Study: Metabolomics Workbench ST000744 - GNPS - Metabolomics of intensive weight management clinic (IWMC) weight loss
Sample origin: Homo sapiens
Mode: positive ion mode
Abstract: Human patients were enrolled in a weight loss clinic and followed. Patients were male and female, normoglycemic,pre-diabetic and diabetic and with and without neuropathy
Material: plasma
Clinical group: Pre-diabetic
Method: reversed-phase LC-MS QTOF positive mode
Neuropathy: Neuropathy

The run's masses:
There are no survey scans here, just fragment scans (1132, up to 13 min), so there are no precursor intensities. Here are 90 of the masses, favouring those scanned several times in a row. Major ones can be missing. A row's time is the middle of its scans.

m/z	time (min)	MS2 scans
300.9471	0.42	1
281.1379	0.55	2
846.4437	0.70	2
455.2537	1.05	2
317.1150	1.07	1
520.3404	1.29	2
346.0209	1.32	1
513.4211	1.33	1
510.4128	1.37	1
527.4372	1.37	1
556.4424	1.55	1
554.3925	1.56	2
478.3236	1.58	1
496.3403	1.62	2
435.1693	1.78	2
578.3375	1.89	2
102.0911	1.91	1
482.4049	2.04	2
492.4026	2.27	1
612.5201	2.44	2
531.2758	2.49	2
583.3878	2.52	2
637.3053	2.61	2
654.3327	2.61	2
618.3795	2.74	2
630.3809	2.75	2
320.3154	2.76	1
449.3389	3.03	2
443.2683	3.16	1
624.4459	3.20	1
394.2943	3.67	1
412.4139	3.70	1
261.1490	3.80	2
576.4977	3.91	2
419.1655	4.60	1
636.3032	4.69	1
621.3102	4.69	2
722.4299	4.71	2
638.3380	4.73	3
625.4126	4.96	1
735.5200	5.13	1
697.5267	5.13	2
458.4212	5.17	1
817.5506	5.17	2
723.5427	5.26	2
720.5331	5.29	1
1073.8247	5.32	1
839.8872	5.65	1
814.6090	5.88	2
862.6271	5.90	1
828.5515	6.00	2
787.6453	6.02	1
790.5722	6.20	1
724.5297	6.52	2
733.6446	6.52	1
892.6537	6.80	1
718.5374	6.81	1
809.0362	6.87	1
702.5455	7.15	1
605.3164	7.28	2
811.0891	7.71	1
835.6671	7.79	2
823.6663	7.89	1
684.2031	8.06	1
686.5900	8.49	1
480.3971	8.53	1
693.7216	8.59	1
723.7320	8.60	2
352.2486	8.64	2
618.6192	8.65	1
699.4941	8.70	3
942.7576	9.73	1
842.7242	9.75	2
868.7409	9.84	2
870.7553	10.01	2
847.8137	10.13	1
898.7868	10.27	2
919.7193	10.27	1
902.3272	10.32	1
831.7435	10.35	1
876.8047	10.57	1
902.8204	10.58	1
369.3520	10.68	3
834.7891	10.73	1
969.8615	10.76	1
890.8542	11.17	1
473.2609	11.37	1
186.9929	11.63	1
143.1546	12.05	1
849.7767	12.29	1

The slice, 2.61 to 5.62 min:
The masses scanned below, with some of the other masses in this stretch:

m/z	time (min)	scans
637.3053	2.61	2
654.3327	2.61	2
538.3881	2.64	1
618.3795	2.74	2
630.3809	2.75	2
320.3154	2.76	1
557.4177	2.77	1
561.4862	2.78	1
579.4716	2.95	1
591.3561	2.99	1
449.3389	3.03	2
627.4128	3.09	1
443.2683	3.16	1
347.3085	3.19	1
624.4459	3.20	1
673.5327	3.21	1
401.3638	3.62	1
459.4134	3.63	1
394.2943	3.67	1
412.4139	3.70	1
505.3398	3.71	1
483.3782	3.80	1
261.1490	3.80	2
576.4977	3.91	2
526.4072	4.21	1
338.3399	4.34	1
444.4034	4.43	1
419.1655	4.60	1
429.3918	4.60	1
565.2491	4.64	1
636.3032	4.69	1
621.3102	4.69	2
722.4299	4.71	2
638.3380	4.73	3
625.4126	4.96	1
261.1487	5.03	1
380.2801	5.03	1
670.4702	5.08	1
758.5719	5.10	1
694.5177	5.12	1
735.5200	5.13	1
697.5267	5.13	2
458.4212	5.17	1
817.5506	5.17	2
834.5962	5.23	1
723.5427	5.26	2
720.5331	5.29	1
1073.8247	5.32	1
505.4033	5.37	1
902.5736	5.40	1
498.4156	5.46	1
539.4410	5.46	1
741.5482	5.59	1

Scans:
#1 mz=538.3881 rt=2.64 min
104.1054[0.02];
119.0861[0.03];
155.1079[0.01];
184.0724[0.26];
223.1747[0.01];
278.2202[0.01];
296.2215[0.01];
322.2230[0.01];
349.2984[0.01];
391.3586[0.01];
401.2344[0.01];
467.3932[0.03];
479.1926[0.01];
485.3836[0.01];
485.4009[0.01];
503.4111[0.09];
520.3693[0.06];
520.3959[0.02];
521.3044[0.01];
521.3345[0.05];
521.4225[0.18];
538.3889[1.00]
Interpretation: [M+H]+ of LPC 19:0, C27H56NO7P (rule-based lipid annotation).
Peak assignments:
538.3889 = C27H57NO7P+ precursor
391.3586 = C26H47O2+
184.0724 = C5H15NO4P+
119.0861 = C9H11+

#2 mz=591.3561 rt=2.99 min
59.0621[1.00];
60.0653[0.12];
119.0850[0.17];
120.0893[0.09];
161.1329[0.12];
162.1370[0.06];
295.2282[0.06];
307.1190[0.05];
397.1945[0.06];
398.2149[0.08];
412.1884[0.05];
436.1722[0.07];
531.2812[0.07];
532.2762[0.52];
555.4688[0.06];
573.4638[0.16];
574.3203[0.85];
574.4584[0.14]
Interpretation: Small ions: 161.1329 C12H17+, 119.0850 C9H11+.

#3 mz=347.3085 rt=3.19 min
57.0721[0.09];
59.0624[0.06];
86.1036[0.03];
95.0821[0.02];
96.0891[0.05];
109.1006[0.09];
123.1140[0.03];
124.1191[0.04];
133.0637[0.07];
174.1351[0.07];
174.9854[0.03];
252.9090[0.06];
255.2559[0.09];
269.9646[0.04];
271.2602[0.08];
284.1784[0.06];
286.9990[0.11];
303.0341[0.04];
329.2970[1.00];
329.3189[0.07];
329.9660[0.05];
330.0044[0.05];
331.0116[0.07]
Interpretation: Ion C20H44O2P+, likely [M+H]+ of C20H43O2P; structure open.
Chance of each structure for C20H43O2P [M+H]+:
didecylphosphinic acid, CCCCCCCCCCP(=O)(O)CCCCCCCCCC, p=0.48
8-dihexylphosphoryloctan-1-ol, CCCCCCP(=O)(CCCCCC)CCCCCCCCO, p=0.05
not listed, p=0.47

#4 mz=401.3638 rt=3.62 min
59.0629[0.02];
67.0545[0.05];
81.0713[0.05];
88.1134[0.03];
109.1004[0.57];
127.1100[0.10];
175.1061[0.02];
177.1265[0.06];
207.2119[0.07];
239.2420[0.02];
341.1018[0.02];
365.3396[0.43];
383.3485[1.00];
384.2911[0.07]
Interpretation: Ion C24H49O4+, likely [M+H]+ of C24H48O4; structure open. Class: Fatty Acyls.
Peak assignments:
383.3485 = C24H47O3+ (H2O lost)
365.3396 = C24H45O2+ (2 H2O lost)
177.1265 = C12H17O+
109.1004 = C8H13+
67.0545 = C5H7+

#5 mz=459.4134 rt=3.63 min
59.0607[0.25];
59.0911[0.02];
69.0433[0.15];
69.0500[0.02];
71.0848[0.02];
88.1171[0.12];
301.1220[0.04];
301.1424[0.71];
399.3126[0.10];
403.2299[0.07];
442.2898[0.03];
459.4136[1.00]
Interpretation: Small ions: 69.0433 C3H5N2+, 59.0607 C2H7N2+.

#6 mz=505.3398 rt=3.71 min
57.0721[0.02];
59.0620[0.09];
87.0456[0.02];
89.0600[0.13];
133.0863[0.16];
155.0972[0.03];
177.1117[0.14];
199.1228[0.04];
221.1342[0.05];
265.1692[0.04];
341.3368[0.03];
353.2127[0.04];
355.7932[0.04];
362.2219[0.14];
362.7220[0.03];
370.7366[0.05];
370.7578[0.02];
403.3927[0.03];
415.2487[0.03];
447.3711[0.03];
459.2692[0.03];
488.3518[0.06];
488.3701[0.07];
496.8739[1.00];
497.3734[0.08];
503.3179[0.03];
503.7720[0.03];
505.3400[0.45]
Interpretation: Small ions: 133.0863 C6H13O3+, 89.0600 C4H9O2+. Possible markers: 133.0863 (polyethylene glycol unit).

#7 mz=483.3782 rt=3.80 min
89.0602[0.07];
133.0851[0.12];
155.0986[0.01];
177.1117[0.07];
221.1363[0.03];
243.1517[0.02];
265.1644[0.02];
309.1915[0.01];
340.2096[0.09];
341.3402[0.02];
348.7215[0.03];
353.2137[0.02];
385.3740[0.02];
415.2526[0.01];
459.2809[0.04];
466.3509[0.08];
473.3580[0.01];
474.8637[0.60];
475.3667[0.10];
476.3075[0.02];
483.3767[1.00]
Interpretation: Precursor loses NH3 to 466.3509. Small ions: 89.0602 C4H9O2+.

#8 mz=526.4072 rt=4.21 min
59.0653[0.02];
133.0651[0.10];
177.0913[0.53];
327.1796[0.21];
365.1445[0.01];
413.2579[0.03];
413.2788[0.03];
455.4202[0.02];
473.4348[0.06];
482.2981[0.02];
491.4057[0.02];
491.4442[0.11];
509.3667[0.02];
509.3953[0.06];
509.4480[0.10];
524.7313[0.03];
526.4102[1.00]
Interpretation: Candidate ion formulas, none certain: C30H56NO6+, score 0.08.

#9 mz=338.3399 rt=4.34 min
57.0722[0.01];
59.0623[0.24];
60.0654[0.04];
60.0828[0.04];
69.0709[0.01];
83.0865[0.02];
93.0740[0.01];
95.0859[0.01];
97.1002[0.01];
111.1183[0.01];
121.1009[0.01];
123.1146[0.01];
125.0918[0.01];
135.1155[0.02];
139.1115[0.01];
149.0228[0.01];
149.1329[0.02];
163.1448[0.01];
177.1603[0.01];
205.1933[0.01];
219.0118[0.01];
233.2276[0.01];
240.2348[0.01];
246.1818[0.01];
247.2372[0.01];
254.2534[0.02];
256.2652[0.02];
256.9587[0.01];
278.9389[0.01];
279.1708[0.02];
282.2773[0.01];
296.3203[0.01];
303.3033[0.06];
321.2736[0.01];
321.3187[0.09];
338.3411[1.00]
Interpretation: Composition C22H44NO+; not identified further.

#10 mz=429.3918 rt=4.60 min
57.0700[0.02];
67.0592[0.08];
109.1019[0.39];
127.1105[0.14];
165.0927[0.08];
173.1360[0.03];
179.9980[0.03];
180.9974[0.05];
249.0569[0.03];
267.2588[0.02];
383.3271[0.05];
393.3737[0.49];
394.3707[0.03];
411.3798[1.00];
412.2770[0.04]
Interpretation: Ion C26H53O4+, likely [M+H]+ of C26H52O4; structure open. Class: Fatty Acyls.
Peak assignments:
411.3798 = C26H51O3+ (H2O lost)
393.3737 = C26H49O2+ (2 H2O lost)
127.1105 = C8H15O+
109.1019 = C8H13+

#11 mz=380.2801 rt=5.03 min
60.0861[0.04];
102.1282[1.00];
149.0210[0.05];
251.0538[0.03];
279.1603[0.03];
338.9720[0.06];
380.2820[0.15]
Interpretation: Candidate ion formulas, none certain: C22H38NO4+, score 0.76. If right, neutral C22H37NO4, [M+H]+. Small ions: 102.1282 C6H16N+.

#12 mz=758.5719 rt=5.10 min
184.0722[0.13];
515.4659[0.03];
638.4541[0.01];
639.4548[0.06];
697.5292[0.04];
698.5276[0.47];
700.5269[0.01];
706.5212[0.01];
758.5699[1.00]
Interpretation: [M+H]+ of PC 34:2, C42H80NO8P.
Peak assignments:
758.5699 = C42H81NO8P+ precursor
698.5276 = C40H75O7P+•
515.4659 = C31H63O5+
184.0722 = C5H15NO4P+

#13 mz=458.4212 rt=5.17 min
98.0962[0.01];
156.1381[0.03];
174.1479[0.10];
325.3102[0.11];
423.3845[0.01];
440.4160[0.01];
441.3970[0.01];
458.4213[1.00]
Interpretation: Composition C27H56NO4+; not identified further.
Peak assignments:
458.4213 = C27H56NO4+ precursor
423.3845 = C27H51O3+ (H2O + NH3 lost)
325.3102 = C21H41O2+
174.1479 = C9H20NO2+
156.1381 = C9H18NO+
98.0962 = C6H12N+

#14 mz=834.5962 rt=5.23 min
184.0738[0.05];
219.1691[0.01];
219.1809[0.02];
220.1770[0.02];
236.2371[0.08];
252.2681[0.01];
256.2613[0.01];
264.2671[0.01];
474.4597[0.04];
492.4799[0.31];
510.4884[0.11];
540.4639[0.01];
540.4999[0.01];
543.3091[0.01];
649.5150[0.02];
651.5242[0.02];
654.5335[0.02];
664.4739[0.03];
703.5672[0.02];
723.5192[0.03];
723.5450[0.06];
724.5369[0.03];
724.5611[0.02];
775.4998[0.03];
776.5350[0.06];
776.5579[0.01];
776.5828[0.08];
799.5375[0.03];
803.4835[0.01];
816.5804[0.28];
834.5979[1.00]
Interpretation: Ion C44H84NO13+, likely [M+H]+ of C44H83NO13; structure open. Class: Sphingolipids.
Peak assignments:
834.5979 = C44H84NO13+ precursor
816.5804 = C44H82NO12+ (H2O lost)
776.5828 = C42H82NO11+ (C2H2O2 lost)
724.5369 = C41H74NO9+
723.5192 = C38H75O12+
703.5672 = C40H79O9+
654.5335 = C38H72NO7+
510.4884 = C32H64NO3+
492.4799 = C32H62NO2+
236.2371 = C16H30N+

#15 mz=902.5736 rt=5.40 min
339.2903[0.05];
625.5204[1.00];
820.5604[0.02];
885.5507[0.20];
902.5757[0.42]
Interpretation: Composition C47H85NO13P+; not identified further. Class: Glycerophospholipids.
Peak assignments:
902.5757 = C47H85NO13P+ precursor
885.5507 = C47H82O13P+ (NH3 lost)
339.2903 = C21H39O3+

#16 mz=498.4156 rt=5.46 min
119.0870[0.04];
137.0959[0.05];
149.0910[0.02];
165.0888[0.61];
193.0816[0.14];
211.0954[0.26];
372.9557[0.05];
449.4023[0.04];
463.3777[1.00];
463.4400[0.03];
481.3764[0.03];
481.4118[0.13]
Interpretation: Ion C29H56NO5+, likely [M+NH4]+ of C29H52O5; structure open.
Peak assignments:
463.3777 = C29H51O4+ (H2O + NH3 lost)
211.0954 = C11H15O4+
137.0959 = C9H13O+

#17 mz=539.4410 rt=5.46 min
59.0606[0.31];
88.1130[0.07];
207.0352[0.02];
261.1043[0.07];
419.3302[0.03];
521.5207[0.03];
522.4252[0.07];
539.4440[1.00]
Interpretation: Composition C31H59N2O5+; not identified further. Another ion of the same compound would help confirm this.
Peak assignments:
539.4440 = C31H59N2O5+ precursor
88.1130 = C5H14N+
59.0606 = C2H7N2+

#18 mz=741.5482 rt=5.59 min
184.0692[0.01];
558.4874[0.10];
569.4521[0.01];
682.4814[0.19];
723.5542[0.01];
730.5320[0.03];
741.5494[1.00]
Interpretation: Ion C39H79N2NaO7P+, likely [M+Na]+ of C39H79N2O7P; structure open. Class: Sphingolipids.
Peak assignments:
741.5494 = C39H79N2NaO7P+ precursor
682.4814 = C36H70NNaO7P+ (C3H9N lost)

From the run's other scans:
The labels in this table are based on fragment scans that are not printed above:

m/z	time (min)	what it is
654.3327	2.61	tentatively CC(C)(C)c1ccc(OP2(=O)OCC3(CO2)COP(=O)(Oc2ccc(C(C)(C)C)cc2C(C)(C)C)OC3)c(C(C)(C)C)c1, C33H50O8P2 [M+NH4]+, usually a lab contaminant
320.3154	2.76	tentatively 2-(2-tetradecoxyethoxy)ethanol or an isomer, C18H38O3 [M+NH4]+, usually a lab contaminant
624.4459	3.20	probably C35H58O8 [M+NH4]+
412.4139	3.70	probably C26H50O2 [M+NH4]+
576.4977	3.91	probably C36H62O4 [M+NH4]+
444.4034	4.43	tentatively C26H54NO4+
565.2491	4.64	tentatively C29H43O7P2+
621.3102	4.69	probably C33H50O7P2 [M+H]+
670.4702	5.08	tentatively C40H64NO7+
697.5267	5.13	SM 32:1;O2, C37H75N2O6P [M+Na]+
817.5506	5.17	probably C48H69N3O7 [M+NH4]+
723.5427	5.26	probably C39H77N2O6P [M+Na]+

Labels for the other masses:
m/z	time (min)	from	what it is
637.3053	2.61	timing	probably [M+H]+ of the molecule that gives 654.3327 (C33H50O8P2), usually a lab contaminant
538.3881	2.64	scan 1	LPC 19:0, C27H56NO7P [M+H]+
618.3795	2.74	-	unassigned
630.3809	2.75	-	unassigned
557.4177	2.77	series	probably a PEG-type polymer or detergent, in a series 44.026 Da apart in neutral mass
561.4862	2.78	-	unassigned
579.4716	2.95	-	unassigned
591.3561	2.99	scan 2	unassigned
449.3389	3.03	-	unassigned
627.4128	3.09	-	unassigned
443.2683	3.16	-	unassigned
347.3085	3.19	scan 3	probably C20H43O2P [M+H]+
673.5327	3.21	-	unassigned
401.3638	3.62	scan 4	probably C24H48O4 [M+H]+
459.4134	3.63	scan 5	unassigned
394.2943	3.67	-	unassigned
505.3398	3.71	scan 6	unassigned
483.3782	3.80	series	probably a PEG-type polymer or detergent, in a series 44.026 Da apart in neutral mass
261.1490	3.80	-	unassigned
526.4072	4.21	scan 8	unassigned
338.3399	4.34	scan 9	probably C22H44NO+
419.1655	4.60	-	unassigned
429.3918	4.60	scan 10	probably C26H52O4 [M+H]+
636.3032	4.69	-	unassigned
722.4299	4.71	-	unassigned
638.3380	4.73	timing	probably [M+NH4]+ of the molecule that gives 621.3102 (C33H50O7P2)
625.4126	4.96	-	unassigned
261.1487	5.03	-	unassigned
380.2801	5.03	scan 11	unassigned
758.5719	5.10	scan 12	PC 34:2, C42H80NO8P [M+H]+
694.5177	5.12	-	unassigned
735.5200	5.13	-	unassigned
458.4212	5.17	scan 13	C27H56NO4+
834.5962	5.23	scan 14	probably C44H83NO13 [M+H]+
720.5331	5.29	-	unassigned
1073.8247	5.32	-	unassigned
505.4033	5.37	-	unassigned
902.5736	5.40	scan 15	C47H85NO13P+
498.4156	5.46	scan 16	probably C29H52O5 [M+NH4]+
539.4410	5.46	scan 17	probably C31H59N2O5+
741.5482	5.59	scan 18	probably C39H79N2O7P [M+Na]+

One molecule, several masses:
- At 2.61 min, 2 masses probably come from one molecule, tentatively CC(C)(C)c1ccc(OP2(=O)OCC3(CO2)COP(=O)(Oc2ccc(C(C)(C)C)cc2C(C)(C)C)OC3)c(C(C)(C)C)c1 (C33H50O8P2), usually a lab contaminant: 654.3327 [M+NH4]+ and 637.3053 [M+H]+.
- At 4.69 min, 2 masses probably come from one molecule, C33H50O7P2: 621.3102 [M+H]+ and 638.3380 [M+NH4]+.